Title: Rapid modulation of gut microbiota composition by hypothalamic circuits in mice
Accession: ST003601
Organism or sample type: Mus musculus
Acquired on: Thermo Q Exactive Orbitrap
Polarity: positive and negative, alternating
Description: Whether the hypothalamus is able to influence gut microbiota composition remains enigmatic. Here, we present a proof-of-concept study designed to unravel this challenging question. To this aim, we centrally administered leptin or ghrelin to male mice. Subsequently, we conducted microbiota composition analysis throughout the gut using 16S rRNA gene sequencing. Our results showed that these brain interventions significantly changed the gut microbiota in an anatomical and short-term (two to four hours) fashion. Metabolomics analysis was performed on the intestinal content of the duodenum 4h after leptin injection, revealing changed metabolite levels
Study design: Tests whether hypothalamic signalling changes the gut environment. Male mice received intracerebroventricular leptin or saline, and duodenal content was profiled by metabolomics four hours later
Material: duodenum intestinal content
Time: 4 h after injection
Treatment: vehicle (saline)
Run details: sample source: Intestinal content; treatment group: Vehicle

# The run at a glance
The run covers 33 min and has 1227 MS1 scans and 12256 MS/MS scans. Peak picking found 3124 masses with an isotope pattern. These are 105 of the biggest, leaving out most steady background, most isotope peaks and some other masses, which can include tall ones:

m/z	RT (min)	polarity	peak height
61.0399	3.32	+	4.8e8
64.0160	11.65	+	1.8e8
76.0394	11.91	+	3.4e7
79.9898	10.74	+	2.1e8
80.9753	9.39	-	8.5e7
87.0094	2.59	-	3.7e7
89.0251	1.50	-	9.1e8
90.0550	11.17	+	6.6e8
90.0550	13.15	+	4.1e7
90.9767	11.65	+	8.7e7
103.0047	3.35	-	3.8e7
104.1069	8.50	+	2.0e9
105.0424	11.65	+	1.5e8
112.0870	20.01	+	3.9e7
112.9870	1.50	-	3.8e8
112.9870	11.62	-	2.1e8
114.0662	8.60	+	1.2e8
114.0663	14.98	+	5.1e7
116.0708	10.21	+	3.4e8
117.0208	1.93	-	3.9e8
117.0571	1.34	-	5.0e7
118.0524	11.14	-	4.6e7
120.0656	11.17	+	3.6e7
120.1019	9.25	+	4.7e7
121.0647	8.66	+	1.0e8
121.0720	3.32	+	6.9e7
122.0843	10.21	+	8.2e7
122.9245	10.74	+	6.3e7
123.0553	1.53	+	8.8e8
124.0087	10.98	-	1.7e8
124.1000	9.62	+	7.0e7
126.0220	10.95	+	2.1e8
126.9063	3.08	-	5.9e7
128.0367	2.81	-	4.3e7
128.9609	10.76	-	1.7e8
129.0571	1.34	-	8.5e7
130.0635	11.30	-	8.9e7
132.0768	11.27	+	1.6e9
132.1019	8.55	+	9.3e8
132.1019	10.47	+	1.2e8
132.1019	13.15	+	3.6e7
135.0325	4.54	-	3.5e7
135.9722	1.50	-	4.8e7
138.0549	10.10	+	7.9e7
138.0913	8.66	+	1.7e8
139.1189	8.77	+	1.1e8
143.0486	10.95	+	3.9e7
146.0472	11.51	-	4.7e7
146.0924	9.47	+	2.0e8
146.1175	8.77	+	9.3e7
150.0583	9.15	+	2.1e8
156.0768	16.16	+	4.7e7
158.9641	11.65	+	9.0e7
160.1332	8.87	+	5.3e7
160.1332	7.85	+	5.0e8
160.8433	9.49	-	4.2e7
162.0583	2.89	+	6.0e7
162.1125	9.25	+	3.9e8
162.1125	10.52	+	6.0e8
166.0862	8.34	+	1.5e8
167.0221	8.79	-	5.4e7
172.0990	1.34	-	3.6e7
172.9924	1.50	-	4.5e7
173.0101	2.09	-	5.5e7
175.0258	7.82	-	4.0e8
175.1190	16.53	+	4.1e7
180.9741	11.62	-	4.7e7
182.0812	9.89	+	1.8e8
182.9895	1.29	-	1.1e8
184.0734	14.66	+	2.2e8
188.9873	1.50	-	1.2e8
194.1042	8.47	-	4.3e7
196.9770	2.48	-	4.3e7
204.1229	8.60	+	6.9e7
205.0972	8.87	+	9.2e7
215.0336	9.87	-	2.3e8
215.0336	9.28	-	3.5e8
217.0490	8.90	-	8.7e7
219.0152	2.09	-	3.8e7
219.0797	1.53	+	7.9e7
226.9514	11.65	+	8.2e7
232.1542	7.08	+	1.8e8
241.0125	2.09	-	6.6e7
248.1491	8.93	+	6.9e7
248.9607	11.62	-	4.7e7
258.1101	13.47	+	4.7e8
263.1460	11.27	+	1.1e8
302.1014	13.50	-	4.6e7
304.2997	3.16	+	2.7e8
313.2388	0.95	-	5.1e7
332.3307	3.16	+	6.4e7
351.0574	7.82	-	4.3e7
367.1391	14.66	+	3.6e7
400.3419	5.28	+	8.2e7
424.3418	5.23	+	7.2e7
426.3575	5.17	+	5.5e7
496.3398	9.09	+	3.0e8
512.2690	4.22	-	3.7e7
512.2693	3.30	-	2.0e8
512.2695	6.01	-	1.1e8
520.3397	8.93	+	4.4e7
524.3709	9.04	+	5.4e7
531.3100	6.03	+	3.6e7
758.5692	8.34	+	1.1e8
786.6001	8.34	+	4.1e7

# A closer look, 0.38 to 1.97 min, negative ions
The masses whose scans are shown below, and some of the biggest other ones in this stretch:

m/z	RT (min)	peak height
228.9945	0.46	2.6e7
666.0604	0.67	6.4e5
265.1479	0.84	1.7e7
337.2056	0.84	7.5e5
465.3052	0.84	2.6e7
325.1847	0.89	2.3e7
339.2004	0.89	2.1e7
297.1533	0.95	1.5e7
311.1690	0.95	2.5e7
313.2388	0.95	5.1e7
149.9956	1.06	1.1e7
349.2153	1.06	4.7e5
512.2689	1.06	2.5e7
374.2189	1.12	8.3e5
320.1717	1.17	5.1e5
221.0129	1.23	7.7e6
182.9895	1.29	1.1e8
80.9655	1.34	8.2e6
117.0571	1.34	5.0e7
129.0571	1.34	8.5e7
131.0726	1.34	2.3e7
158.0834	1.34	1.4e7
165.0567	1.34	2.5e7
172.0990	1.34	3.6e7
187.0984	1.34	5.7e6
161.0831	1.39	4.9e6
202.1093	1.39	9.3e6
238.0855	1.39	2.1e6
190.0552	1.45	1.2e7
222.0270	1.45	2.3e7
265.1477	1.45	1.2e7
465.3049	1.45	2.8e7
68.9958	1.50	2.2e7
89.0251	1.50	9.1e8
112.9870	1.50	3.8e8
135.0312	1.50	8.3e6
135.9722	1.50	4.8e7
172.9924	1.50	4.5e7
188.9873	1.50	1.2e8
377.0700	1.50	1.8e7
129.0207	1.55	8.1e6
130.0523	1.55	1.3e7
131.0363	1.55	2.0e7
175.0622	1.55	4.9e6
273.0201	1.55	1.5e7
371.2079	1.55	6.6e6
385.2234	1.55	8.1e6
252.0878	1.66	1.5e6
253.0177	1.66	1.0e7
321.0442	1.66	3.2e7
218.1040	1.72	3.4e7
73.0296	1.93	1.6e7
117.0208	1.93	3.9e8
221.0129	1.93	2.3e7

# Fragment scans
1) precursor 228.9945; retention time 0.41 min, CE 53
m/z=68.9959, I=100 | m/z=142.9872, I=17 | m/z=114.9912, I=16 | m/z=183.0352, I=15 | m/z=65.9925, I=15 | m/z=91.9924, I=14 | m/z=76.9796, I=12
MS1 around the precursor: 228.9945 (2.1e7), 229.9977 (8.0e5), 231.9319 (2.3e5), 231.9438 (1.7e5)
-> Ion formula C4H3F6O4-; adduct and structure open. A better scan would help confirm this.
Peaks: m/z 68.9959 CF3- (C3H3F3O4 lost)

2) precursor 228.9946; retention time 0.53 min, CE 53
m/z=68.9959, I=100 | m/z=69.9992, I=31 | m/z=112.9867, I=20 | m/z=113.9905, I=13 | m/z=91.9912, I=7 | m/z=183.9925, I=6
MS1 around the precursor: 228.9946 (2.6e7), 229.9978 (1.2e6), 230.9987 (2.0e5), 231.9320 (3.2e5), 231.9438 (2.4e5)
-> Ion formula C4H3F6O4-; adduct and structure open. A better scan would help confirm this.
Peaks: m/z 68.9959 CF3- (C3H3F3O4 lost)

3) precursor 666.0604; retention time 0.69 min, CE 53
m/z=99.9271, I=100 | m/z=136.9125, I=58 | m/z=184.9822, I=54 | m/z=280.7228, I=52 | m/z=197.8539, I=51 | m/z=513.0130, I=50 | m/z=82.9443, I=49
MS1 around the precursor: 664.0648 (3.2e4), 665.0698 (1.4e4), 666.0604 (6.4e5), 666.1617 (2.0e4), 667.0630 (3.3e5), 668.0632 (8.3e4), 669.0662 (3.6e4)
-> Likely inorganic or metal-containing ion.

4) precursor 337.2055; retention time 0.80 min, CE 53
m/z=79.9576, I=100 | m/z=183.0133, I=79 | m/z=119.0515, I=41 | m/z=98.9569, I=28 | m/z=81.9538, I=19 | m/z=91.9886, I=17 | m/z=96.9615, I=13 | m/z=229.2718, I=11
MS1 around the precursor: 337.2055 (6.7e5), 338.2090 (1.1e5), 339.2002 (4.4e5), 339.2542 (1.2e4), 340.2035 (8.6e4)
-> Ion formula C16H33O5S-; adduct and structure open. A better scan would help confirm this.

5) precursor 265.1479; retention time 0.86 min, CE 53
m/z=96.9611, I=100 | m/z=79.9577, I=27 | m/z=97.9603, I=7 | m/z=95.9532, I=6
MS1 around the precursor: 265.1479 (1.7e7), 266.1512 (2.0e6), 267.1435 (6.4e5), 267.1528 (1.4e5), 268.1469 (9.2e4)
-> Likely inorganic or metal-containing ion. A better scan would help confirm this.

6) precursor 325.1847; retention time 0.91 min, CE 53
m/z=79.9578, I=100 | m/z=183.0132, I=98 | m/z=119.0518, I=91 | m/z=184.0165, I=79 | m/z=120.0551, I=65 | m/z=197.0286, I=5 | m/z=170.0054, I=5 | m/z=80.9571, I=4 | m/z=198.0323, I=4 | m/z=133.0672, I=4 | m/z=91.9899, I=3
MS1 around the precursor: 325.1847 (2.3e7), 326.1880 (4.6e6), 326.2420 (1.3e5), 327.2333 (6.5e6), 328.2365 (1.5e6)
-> Ion formula probably C18H29O3S-. A better scan would help confirm this. Some main peaks are unassigned, so the spectrum may be mixed.

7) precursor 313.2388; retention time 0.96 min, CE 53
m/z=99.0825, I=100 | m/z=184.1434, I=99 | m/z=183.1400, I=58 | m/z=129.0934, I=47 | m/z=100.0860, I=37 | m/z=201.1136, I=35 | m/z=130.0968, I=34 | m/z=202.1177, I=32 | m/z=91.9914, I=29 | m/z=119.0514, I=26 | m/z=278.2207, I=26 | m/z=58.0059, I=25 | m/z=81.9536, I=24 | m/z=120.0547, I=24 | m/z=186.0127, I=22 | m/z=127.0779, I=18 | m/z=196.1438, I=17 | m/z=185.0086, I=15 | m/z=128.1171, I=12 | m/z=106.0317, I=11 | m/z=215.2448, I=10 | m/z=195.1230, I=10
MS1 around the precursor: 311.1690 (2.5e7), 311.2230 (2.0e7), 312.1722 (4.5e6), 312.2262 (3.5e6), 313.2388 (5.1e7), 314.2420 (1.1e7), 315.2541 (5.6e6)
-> Ion formula probably C18H33O4-. Another ion of the same compound would help confirm this. Some main peaks are unassigned, so the spectrum may be mixed.

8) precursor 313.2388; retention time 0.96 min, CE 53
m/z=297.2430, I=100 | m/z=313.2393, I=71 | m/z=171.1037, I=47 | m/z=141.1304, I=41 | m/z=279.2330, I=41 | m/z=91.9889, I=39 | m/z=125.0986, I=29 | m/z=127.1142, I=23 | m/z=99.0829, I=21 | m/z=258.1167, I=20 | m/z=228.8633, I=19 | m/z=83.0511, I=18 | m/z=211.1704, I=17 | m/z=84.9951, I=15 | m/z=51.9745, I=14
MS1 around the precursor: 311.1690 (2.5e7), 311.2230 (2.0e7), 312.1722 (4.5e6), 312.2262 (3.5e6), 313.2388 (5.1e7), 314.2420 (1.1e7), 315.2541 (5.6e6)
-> Ion formula probably C18H33O4-.

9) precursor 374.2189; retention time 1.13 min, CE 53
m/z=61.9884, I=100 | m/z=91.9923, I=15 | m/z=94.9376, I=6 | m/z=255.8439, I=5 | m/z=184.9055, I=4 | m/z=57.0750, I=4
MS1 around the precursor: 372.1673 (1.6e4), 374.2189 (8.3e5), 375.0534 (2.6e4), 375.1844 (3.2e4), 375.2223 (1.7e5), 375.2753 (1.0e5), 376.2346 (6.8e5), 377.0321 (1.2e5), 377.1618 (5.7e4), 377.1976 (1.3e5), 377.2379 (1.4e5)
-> Ion formula probably C18H32NO7-. Another ion of the same compound would help confirm this.

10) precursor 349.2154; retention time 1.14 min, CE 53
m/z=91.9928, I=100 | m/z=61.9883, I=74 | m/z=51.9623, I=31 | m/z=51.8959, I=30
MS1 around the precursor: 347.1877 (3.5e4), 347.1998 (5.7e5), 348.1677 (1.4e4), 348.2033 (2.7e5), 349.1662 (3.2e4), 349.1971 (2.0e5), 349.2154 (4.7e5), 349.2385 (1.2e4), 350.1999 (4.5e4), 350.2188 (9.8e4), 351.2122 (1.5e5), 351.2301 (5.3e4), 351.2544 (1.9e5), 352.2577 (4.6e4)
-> Ion formula probably C18H34ClO4-. Another ion of the same compound would help confirm this. Some main peaks are unassigned, so the spectrum may be mixed.

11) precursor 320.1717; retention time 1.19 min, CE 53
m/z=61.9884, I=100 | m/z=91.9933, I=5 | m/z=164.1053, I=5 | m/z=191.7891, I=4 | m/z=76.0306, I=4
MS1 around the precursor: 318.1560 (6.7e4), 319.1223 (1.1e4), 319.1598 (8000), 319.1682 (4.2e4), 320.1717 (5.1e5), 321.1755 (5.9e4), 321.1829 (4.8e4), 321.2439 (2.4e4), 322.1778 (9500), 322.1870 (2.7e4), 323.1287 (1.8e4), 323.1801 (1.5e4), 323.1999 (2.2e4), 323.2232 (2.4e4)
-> Ion formula probably C14H26NO7-.

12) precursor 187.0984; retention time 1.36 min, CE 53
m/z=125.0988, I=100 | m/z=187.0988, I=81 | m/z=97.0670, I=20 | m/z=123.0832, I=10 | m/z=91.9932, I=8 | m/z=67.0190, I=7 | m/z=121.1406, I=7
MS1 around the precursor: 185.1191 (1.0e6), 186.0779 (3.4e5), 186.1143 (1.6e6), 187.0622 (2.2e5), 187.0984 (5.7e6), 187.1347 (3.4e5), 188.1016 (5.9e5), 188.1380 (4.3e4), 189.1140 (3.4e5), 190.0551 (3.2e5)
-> Losses from the precursor: CH2O2 + H2O to 123.0832. Low-mass fragments fit 67.0190 C4H3O-. No confident formula. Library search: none.

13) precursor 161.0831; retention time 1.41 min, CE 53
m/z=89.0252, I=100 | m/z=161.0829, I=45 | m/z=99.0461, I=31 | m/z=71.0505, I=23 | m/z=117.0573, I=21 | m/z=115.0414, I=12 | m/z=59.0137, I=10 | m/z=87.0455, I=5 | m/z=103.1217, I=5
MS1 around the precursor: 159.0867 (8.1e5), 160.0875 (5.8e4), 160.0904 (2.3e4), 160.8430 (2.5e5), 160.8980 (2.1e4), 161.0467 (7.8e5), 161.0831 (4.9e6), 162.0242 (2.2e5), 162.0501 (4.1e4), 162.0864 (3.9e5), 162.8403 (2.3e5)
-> Losses from the precursor: C2H6O to 115.0414. Low-mass fragments fit 71.0505 C4H7O-, 59.0137 C2H3O2-. No confident formula. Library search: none.

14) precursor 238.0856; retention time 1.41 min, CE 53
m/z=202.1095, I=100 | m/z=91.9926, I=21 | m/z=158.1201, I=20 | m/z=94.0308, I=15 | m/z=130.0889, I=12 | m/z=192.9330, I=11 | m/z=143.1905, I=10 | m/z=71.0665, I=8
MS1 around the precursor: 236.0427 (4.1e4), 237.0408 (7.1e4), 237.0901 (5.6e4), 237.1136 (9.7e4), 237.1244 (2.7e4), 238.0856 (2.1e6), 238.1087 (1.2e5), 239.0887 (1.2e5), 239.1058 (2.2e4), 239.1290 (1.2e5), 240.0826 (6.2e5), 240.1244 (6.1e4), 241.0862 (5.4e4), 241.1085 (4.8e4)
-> Losses from the precursor: HCl to 202.1095, HPO3 to 158.1201. No confident formula. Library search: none.

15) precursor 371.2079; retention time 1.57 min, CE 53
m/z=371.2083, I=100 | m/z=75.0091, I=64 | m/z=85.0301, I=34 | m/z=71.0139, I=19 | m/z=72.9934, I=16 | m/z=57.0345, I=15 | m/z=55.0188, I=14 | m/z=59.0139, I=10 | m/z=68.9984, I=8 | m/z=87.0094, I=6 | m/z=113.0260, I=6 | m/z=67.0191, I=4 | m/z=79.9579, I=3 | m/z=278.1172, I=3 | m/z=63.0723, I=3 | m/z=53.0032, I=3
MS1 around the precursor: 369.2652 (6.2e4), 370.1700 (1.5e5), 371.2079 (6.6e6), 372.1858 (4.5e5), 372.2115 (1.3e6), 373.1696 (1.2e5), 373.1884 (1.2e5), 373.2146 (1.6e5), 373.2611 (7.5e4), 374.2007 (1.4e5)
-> Ion formula probably C19H31O7-.
Peaks: m/z 53.0032 C3HO-; m/z 55.0188 C3H3O-; m/z 57.0345 C3H5O-; m/z 59.0139 C2H3O2-; m/z 67.0191 C4H3O-; m/z 68.9984 C3HO2-; m/z 71.0139 C3H3O2-; m/z 72.9934 C2HO3-; m/z 75.0091 C2H3O3-; m/z 85.0301 C4H5O2-; m/z 87.0094 C3H3O3-; m/z 371.2083 precursor

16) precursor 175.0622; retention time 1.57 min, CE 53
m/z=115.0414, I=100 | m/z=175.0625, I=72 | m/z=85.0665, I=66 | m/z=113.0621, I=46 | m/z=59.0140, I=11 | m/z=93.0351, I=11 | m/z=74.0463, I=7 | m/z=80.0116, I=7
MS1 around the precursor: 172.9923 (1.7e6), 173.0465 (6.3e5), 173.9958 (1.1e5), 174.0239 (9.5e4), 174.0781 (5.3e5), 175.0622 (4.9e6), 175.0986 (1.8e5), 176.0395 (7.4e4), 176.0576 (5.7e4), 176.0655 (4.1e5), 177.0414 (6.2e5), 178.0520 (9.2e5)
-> Losses from the precursor: C2H4O2 to 115.0414. Low-mass fragments fit 85.0665 C5H9O-, 59.0140 C2H3O2-. No confident formula. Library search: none.

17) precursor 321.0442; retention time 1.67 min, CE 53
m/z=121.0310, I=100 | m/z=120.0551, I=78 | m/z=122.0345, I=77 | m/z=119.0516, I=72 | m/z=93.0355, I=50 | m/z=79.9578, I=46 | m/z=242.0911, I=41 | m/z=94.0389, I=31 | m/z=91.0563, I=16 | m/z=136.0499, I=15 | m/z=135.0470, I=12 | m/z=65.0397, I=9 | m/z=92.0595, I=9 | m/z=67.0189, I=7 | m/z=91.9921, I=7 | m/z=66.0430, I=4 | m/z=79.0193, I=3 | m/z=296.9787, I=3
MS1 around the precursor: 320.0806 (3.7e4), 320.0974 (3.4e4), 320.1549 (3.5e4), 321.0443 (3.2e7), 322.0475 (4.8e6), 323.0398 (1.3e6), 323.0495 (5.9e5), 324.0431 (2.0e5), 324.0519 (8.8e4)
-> C15H13O6S-; most likely C15H14O6S as [M-H]-. No structure assigned.

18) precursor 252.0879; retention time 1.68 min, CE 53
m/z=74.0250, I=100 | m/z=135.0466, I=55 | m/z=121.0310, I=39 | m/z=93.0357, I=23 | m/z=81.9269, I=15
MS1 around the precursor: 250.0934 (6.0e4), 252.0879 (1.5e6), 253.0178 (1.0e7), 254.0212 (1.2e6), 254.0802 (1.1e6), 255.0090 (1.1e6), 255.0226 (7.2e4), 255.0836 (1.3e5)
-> C12H14NO5-; most likely C12H15NO5 as [M-H]-. No structure assigned.

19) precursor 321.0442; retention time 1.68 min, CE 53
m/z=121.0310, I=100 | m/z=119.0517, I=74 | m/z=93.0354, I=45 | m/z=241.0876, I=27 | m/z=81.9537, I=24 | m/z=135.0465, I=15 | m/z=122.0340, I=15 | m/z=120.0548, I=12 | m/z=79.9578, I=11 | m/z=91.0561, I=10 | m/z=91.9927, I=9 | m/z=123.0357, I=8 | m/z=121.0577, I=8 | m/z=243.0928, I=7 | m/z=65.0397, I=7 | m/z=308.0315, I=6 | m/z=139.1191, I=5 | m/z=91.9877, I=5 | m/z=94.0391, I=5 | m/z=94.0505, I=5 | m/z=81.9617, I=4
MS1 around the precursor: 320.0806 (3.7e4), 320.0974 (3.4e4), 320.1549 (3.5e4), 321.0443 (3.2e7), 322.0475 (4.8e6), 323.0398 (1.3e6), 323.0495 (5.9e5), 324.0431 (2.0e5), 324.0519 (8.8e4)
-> Ion formula C15H13O6S-; adduct and structure open.

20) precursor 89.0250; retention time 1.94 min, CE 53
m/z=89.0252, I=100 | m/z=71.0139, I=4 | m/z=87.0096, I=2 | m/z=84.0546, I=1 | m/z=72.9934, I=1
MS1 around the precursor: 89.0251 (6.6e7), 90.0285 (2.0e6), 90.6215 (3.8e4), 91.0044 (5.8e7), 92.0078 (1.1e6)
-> C3H5O3-; most likely C3H6O3 as [M-H]-. No structure assigned.
Peaks: m/z 71.0139 C3H3O2- (H2O lost); m/z 72.9934 C2HO3- (CH4 lost); m/z 89.0252 precursor
Possible structures for C3H6O3 [M-H]- (probability): Lactic acid, CC(O)C(=O)O: 0.24; 1,1-dihydroxypropan-2-one, CC(=O)C(O)O: 0.08; Dihydroxyacetone, O=C(CO)CO: 0.06; prop-2-ene-1,1,2-triol, C=C(O)C(O)O: 0.05; 3,3-dihydroxypropanal, O=CCC(O)O: 0.04; none of these: 0.53

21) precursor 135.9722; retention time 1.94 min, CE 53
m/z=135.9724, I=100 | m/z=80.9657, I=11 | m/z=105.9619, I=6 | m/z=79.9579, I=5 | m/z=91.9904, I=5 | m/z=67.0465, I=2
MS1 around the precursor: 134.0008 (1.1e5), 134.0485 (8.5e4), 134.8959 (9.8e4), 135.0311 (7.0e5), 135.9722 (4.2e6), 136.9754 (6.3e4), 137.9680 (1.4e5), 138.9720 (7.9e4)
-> Likely inorganic or metal-containing ion. A better scan would help confirm this.

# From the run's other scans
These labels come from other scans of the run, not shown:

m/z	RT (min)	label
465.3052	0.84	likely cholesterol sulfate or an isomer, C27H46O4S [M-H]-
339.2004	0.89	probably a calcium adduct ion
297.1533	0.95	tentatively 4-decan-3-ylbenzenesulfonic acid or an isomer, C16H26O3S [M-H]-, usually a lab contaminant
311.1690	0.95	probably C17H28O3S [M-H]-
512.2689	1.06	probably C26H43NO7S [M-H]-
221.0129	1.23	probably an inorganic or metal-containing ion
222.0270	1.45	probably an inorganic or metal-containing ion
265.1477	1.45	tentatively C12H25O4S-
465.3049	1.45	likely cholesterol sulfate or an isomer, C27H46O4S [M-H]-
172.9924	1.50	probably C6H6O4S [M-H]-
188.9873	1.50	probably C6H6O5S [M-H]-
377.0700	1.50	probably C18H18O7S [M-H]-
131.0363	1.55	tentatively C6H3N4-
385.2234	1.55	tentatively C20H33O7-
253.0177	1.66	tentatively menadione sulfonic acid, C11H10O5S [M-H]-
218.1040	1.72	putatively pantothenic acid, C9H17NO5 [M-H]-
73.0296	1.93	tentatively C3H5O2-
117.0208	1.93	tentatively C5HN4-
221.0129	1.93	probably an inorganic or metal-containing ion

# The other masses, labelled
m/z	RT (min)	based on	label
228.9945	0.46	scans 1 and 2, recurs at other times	probably C4H3F6O4- (perhaps background, or a peak's tail)
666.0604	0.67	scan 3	probably an inorganic or metal-containing ion
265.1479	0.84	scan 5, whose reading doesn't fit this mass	unknown
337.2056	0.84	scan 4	probably C16H33O5S-
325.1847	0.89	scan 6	tentatively C18H29O3S- (the spectrum may be mixed)
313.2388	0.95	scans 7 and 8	tentatively C18H33O4- (the spectrum may be mixed)
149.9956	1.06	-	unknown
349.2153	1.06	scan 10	tentatively C18H34ClO4- (the spectrum may be mixed)
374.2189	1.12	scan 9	tentatively C18H32NO7-
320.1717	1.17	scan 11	tentatively C14H26NO7-
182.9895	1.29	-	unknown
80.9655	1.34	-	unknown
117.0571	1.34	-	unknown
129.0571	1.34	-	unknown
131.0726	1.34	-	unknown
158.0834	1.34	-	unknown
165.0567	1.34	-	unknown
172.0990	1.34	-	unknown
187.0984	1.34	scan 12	unknown
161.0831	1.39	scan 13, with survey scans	probably an isotope peak of 158.0834
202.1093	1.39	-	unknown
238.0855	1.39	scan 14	unknown
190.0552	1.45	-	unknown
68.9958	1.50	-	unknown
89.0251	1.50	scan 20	probably C3H6O3 [M-H]-
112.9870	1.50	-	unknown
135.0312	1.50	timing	probably [M+HCOO]- of the molecule that gives 89.0251 (C3H6O3)
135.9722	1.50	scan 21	probably an inorganic or metal-containing ion
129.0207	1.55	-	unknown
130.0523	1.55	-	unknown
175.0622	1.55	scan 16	unknown
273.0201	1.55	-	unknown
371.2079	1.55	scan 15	tentatively C19H31O7-
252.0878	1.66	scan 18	probably C12H15NO5 [M-H]-
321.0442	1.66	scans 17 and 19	probably C15H14O6S [M-H]-

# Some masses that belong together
- At 1.50 min, 2 masses probably come from one molecule, C3H6O3: 89.0251 [M-H]- and 135.0312 [M+HCOO]-.